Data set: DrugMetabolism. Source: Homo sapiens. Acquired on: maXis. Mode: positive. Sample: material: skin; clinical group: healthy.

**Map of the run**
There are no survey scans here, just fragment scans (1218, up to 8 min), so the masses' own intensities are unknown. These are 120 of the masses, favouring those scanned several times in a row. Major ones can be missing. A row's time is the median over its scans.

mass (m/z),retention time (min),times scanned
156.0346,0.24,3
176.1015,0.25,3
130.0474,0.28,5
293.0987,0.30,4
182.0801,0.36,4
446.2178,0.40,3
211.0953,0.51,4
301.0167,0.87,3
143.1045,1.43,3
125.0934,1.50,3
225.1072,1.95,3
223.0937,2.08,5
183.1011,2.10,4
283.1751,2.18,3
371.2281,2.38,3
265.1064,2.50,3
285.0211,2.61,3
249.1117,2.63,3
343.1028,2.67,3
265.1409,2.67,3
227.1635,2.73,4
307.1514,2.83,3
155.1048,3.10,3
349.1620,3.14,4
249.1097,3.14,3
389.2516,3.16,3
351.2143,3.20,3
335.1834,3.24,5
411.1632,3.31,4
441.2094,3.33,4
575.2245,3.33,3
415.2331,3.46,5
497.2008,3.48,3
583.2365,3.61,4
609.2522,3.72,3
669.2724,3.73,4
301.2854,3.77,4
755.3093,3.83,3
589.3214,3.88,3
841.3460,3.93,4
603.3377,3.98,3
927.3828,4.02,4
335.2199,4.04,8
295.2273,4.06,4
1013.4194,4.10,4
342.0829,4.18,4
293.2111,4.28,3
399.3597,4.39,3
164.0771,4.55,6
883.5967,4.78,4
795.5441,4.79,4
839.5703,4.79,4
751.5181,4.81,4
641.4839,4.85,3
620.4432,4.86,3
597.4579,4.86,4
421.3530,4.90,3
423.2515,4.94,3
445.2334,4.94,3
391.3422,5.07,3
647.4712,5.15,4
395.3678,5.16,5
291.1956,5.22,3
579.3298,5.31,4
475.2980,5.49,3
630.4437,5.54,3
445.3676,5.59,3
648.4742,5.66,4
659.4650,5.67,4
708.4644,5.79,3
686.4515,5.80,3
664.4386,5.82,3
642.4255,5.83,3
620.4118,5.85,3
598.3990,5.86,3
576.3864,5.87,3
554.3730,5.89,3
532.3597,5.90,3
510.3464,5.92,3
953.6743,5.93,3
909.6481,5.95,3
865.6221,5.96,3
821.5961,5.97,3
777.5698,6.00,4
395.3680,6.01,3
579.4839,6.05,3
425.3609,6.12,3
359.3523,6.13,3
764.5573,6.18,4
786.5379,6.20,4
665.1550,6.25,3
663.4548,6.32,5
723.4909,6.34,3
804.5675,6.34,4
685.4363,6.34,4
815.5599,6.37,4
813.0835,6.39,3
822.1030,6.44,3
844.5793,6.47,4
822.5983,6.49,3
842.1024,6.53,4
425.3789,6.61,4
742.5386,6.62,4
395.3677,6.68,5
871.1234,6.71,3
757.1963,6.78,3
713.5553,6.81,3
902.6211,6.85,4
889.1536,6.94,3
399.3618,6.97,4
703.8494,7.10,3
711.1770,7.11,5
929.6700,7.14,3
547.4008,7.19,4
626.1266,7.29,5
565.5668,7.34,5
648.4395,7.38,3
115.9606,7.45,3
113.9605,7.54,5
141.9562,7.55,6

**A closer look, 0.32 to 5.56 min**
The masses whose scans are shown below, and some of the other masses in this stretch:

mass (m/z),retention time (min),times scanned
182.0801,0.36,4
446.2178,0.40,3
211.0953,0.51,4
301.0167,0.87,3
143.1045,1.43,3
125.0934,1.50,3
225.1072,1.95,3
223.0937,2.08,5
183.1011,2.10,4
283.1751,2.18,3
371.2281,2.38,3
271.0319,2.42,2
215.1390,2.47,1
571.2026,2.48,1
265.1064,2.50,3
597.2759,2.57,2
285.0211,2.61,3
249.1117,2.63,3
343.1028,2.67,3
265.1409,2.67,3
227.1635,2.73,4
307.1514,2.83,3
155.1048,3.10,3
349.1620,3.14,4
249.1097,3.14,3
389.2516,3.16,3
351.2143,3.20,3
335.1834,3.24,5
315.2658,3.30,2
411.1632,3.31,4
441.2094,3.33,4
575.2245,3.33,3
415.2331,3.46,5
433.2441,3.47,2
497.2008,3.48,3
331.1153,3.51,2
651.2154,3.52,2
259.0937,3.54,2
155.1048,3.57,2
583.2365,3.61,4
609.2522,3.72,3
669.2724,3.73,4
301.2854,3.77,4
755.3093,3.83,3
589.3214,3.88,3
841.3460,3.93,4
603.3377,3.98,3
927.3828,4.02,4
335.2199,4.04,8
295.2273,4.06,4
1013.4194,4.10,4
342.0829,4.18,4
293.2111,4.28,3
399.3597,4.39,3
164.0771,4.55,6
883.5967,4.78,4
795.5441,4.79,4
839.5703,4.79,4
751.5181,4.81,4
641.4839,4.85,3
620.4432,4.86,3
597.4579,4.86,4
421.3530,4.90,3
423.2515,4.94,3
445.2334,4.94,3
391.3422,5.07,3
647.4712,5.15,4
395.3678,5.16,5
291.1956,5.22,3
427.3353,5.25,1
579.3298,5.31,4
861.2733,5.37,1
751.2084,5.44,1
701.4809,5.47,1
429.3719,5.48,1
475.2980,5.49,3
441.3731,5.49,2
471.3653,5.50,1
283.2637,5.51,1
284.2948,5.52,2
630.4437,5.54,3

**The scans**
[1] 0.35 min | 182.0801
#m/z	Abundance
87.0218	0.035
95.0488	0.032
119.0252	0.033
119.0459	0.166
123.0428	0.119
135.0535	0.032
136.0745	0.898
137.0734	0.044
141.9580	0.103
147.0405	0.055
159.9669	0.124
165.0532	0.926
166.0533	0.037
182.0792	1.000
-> [M+H]+ of Tyrosine (C9H11NO3); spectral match. NC(Cc1ccc(O)cc1)C(=O)O.
Fragment ions:
182.0792 = C9H12NO3+ precursor
165.0532 = C9H9O3+
136.0745 = C8H10NO+
123.0428 = C7H7O2+

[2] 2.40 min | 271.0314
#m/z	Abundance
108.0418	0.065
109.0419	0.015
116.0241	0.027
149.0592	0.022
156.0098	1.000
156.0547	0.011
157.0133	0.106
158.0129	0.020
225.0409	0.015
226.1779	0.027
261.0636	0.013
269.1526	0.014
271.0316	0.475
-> C9H10N4O2S2, seen as [M+H]+. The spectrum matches sulfamethizole, Cc1nnc(NS(=O)(=O)c2ccc(N)cc2)s1 (MSI level 2).
Fragment ions:
271.0316 = C9H11N4O2S2+ precursor
156.0098 = C6H6NO2S+

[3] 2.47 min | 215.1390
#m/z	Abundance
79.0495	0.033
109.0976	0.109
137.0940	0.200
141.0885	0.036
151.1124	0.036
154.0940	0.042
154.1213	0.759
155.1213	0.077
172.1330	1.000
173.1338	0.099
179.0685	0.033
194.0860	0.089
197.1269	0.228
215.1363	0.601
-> Ion C10H19N2O3+, likely [M+H]+ of C10H18N2O3; structure open. Confidence 0.97.
Fragment ions:
215.1363 = C10H19N2O3+ precursor
197.1269 = C10H17N2O2+
172.1330 = C9H18NO2+
154.1213 = C9H16NO+
137.0940 = C9H13O+
Chance of each structure for C10H18N2O3 [M+H]+:
Dethiobiotin, CC1NC(=O)NC1CCCCCC(=O)O: 38%
2-[1-[(carbamoylamino)methyl]cyclohexyl]acetic acid, NC(=O)NCC1(CC(=O)O)CCCCC1: 16%
something else: 46%

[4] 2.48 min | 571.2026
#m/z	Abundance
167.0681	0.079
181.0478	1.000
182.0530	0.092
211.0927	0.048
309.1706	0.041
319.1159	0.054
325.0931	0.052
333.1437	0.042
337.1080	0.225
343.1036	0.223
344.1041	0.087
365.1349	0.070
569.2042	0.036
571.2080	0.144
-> Ion C26H35O14+, likely [M+H]+ of C26H34O14; structure open. Confidence 0.92. Class: Tannins.
Fragment ions:
337.1080 = C13H21O10+
319.1159 = C17H19O6+
181.0478 = C9H9O4+
167.0681 = C9H11O3+
Chance of each structure for C26H34O14 [M+H]+:
COC(=O)C1=COC(OC2OC(COC(=O)c3cc(OC)c(O)c(OC)c3)C(O)C(O)C2O)C2C1CC(O)C2C (in silico): 13%
something else: 87%

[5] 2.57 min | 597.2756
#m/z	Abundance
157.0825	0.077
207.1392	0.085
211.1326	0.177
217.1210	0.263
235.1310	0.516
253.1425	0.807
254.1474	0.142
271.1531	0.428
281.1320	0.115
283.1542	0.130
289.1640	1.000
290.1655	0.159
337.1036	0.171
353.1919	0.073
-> Ion C26H45O15+, likely [M+H]+ of C26H44O15; structure open. Confidence 0.92.
Fragment ions:
353.1919 = C19H29O6+
289.1640 = C14H25O6+
281.1320 = C22H17+
271.1531 = C14H23O5+
253.1425 = C14H21O4+
235.1310 = C14H19O3+
217.1210 = C14H17O2+
211.1326 = C12H19O3+

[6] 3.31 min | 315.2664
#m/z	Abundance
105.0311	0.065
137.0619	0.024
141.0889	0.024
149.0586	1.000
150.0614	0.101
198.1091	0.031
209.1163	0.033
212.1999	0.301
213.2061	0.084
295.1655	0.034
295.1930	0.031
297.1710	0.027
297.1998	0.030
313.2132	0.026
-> Ion formula C17H35N2O3+; adduct and structure open. This scan alone may not settle the call. Confidence 0.97.
Fragment ions:
212.1999 = C13H26NO+
149.0586 = C9H9O2+
Chance of each structure for C17H34N2O3 [M+H]+:
2-[3-(decanoylamino)propyl-dimethylazaniumyl]acetate, CCCCCCCCCC(=O)NCCC[N+](C)(C)CC(=O)[O-]: 48%
something else: 52%

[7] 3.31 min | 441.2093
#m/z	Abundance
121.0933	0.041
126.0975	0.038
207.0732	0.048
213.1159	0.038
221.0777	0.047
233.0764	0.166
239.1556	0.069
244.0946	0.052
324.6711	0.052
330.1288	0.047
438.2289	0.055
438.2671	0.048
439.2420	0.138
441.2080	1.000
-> Ion formula C20H34NaO9+; adduct and structure open. This scan alone may not settle the call.

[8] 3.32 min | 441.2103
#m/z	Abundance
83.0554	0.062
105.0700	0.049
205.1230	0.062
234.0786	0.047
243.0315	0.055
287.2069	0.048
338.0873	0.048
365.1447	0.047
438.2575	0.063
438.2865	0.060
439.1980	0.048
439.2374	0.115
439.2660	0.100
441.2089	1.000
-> Ion formula C20H34NaO9+; adduct and structure open. This scan alone may not settle the call.

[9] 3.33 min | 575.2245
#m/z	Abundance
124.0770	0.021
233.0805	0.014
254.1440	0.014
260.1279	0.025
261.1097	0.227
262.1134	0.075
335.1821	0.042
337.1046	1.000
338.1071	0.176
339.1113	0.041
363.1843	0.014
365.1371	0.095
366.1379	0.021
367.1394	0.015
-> Tentative composition C31H36NaO9+. Confidence 0.60.
Fragment ions:
365.1371 = C22H21O5+

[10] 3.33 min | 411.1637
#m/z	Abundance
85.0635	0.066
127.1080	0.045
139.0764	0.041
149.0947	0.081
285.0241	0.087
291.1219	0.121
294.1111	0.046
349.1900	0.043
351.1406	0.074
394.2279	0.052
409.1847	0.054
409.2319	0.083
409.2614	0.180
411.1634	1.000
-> Precursor loses C2H4O2 to 351.1406.

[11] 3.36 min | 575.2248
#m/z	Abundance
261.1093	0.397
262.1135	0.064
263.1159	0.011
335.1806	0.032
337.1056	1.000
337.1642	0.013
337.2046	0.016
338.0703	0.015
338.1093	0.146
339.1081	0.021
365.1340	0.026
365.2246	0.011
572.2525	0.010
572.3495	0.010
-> Tentative composition C31H36NaO9+. Confidence 0.60.
Fragment ions:
337.1056 = C20H17O5+

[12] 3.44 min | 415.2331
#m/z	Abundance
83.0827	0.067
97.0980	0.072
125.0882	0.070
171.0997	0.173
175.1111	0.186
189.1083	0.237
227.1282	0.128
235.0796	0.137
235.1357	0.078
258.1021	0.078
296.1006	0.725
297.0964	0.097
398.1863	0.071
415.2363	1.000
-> Tentative formulas, best first: C22H31N4O4+ 0.09.

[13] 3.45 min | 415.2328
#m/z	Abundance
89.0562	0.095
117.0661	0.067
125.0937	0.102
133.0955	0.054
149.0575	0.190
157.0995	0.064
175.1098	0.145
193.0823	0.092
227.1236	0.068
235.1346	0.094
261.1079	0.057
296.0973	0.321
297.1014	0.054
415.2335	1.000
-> Small ions: 133.0955 C5H13N2O2+.

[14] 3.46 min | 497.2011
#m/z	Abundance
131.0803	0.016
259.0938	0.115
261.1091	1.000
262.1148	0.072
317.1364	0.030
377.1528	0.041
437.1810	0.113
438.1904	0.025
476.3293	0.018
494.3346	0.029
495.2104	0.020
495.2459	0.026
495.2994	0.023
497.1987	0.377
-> Tentative composition C22H34NaO11+. This scan alone may not settle the call. Confidence 0.73.
Fragment ions:
497.1987 = C22H34NaO11+ precursor
377.1528 = C18H26NaO7+

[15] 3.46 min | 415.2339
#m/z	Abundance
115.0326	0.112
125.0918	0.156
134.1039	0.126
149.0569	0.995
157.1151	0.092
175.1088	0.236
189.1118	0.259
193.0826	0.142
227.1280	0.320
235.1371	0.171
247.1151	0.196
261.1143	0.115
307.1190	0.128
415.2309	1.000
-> Ion formula C21H35O8+; adduct and structure open. This scan alone may not settle the call.

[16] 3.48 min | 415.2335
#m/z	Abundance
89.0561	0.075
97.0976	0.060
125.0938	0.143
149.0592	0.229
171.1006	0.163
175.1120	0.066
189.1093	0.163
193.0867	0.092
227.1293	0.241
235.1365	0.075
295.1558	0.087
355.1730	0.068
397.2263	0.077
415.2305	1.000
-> Ion formula C21H35O8+; adduct and structure open. Another ion of the same compound would help confirm this.

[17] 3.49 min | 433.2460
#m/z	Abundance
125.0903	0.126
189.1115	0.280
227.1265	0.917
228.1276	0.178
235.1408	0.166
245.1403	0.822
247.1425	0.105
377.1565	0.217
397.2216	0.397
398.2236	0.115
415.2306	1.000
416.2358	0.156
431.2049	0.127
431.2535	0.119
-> Tentative composition C21H37O9+.
Fragment ions:
415.2306 = C21H35O8+
397.2216 = C21H33O7+
227.1265 = C12H19O4+
189.1115 = C9H17O4+

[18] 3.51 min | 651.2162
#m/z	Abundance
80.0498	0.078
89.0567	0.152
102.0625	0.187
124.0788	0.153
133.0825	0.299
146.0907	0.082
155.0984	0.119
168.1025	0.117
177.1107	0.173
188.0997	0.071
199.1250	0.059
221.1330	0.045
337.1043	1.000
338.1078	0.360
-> Tentative composition C36H36NaO10+. This scan alone may not settle the call. Confidence 0.83.

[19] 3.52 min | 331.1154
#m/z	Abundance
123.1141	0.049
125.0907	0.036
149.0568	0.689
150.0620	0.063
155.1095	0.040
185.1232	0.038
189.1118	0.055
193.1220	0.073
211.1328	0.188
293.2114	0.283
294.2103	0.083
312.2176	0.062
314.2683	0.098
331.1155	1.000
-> Tentative composition C16H20NaO6+. Confidence 0.57.
Fragment ions:
331.1155 = C16H20NaO6+ precursor
211.1328 = C12H19O3+
193.1220 = C12H17O2+
189.1118 = C9H17O4+
149.0568 = C7H10NaO2+

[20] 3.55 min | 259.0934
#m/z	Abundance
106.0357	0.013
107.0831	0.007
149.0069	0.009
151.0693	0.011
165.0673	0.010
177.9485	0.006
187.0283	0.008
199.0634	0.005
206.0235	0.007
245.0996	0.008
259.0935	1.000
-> Tentative composition C13H16NaO4+. This scan alone may not settle the call.

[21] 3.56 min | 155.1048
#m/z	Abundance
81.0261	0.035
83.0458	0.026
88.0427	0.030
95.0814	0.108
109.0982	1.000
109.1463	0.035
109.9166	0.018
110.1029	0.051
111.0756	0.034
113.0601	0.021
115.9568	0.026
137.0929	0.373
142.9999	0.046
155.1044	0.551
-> Tentative composition C7H16NaO2+. This scan alone may not settle the call. Confidence 0.67.
Fragment ions:
155.1044 = C7H16NaO2+ precursor
137.0929 = C7H14NaO+

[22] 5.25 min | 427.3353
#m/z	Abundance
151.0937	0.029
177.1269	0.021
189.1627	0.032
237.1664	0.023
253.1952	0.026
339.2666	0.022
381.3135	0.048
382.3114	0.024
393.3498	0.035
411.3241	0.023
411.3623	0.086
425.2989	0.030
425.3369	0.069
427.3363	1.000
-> Precursor loses CH3NO to 382.3114.

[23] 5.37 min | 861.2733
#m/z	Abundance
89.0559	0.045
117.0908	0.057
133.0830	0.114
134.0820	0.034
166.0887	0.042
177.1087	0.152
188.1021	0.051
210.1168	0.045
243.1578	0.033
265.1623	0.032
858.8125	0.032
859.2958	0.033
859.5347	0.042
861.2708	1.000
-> Small ions: 117.0908 C6H13O2+.

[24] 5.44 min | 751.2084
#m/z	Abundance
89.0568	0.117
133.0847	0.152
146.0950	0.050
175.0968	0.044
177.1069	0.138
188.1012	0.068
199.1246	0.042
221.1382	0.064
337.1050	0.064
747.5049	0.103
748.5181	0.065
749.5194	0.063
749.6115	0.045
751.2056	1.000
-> Small ions: 146.0950 C10H12N+.

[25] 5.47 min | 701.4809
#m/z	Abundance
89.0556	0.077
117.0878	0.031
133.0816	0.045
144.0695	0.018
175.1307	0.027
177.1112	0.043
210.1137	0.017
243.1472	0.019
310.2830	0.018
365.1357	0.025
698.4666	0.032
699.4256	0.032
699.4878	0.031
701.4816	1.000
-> Tentative composition C36H70NaO11+. This scan alone may not settle the call.

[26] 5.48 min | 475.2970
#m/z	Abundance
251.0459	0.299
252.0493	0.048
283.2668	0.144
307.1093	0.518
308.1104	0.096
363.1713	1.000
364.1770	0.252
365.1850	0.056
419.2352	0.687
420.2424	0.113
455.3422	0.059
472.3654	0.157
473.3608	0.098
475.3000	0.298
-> Tentatively bis(2,4-ditert-butylphenyl) hydrogen phosphate, CC(C)(C)c1ccc(OP(=O)(O)Oc2ccc(C(C)(C)C)cc2C(C)(C)C)c(C(C)(C)C)c1 (C28H43O4P, [M+H]+). Confidence 0.56.
Fragment ions:
365.1850 = C20H30O4P+
363.1713 = C20H28O4P+
307.1093 = C16H20O4P+
Chance of each structure for C28H43O4P [M+H]+:
bis(2,4-ditert-butylphenyl) hydrogen phosphate, CC(C)(C)c1ccc(OP(=O)(O)Oc2ccc(C(C)(C)C)cc2C(C)(C)C)c(C(C)(C)C)c1: 56%
bis(3,5-ditert-butylphenyl) hydrogen phosphate, CC(C)(C)c1cc(OP(=O)(O)Oc2cc(C(C)(C)C)cc(C(C)(C)C)c2)cc(C(C)(C)C)c1: 4%
something else: 40%

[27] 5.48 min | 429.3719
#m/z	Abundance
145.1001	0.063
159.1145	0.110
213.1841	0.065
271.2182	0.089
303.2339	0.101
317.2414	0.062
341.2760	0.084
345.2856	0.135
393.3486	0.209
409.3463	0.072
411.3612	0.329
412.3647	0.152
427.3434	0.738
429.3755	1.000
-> Precursor loses 2 H2O to 393.3486. Small ions: 145.1001 C11H13+.

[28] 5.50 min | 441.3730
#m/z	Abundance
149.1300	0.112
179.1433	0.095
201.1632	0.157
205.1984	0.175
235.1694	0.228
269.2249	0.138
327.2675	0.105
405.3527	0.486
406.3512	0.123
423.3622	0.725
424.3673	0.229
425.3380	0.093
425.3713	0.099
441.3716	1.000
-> Ion formula C30H49O2+; adduct and structure open. This scan alone may not settle the call.

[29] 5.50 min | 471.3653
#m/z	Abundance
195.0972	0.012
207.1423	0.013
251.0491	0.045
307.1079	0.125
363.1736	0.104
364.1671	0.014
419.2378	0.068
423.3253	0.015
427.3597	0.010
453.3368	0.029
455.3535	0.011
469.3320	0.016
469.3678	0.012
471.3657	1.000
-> Ion formula C25H52NaO6+; adduct and structure open. Another ion of the same compound would help confirm this.

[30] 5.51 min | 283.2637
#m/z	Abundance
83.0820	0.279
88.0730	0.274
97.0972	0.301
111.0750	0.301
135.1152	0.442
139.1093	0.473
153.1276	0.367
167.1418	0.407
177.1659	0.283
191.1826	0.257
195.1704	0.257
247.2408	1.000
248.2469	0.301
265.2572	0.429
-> Ion formula C18H35O2+; adduct and structure open. Much of the strong signal is not assigned to this ion.

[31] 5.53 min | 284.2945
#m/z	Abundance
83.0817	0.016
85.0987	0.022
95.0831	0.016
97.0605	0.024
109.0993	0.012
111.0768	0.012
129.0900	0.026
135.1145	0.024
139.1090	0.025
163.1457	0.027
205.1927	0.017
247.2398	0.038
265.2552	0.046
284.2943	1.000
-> Tentative composition C18H38NO+.

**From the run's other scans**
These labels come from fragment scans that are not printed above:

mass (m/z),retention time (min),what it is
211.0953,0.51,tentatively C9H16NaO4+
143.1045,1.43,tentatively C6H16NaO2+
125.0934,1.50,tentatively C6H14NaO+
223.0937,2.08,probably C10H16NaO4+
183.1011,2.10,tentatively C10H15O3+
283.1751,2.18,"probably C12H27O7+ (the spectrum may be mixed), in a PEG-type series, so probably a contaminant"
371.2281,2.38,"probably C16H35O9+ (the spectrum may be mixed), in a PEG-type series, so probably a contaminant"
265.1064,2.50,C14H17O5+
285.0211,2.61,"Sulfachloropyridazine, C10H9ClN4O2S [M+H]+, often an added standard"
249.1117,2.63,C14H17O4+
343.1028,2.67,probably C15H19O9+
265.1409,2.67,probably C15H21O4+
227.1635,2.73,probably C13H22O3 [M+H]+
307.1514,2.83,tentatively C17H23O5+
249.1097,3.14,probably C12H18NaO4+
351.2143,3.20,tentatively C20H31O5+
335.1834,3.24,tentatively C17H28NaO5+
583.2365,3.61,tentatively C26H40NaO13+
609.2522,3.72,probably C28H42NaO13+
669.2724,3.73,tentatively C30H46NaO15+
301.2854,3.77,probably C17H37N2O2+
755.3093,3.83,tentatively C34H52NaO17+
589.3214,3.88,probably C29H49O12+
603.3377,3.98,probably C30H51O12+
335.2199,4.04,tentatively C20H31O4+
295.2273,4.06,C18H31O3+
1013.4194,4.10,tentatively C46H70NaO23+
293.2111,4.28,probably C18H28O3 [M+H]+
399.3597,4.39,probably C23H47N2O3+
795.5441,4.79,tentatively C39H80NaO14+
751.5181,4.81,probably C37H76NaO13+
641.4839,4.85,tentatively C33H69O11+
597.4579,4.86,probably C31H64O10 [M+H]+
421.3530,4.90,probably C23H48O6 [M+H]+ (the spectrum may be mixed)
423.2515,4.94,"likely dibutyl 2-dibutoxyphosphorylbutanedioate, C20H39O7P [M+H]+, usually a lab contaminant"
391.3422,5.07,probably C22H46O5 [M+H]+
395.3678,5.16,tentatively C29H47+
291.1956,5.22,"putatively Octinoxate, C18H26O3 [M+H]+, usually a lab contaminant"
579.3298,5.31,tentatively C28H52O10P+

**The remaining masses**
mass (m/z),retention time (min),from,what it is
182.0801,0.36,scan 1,"putatively Tyrosine, C9H11NO3 [M+H]+"
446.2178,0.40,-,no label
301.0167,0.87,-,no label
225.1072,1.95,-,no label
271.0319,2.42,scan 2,"putatively sulfamethizole, C9H10N4O2S2 [M+H]+, often an added standard"
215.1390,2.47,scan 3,probably C10H18N2O3 [M+H]+
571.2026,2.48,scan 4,probably C26H34O14 [M+H]+
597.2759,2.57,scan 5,probably C26H44O15 [M+H]+
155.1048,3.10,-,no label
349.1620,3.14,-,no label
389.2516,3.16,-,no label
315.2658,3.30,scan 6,probably C17H35N2O3+
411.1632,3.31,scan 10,no label
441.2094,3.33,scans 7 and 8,probably C20H34NaO9+
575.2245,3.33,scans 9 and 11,tentatively C31H36NaO9+
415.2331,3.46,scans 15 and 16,probably C21H35O8+
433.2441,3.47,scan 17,tentatively C21H37O9+
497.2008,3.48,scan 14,tentatively C22H34NaO11+
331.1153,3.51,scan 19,tentatively C16H20NaO6+
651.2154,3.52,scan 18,tentatively C36H36NaO10+
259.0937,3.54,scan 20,tentatively C13H16NaO4+
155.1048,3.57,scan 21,tentatively C7H16NaO2+
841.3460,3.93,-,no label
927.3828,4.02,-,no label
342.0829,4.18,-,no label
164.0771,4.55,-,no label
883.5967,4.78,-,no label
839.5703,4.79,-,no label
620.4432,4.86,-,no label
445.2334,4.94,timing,"probably [M+Na]+ of the molecule that gives 423.2515 (likely dibutyl 2-dibutoxyphosphorylbutanedioate), usually a lab contaminant"
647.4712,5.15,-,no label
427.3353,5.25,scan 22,no label
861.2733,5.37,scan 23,no label
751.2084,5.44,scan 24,no label
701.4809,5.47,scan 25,tentatively C36H70NaO11+
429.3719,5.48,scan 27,no label
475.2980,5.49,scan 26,"tentatively bis(2,4-ditert-butylphenyl) hydrogen phosphate, C28H43O4P [M+H]+, usually a lab contaminant"
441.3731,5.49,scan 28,probably C30H49O2+
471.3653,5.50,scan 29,probably C25H52NaO6+
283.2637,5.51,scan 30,probably C18H35O2+ (the spectrum may be mixed)
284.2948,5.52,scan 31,tentatively C18H38NO+
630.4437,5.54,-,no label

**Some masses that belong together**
- At 4.94 min, 2 masses probably come from one molecule, likely dibutyl 2-dibutoxyphosphorylbutanedioate (C20H39O7P), usually a lab contaminant: 423.2515 [M+H]+ and 445.2334 [M+Na]+.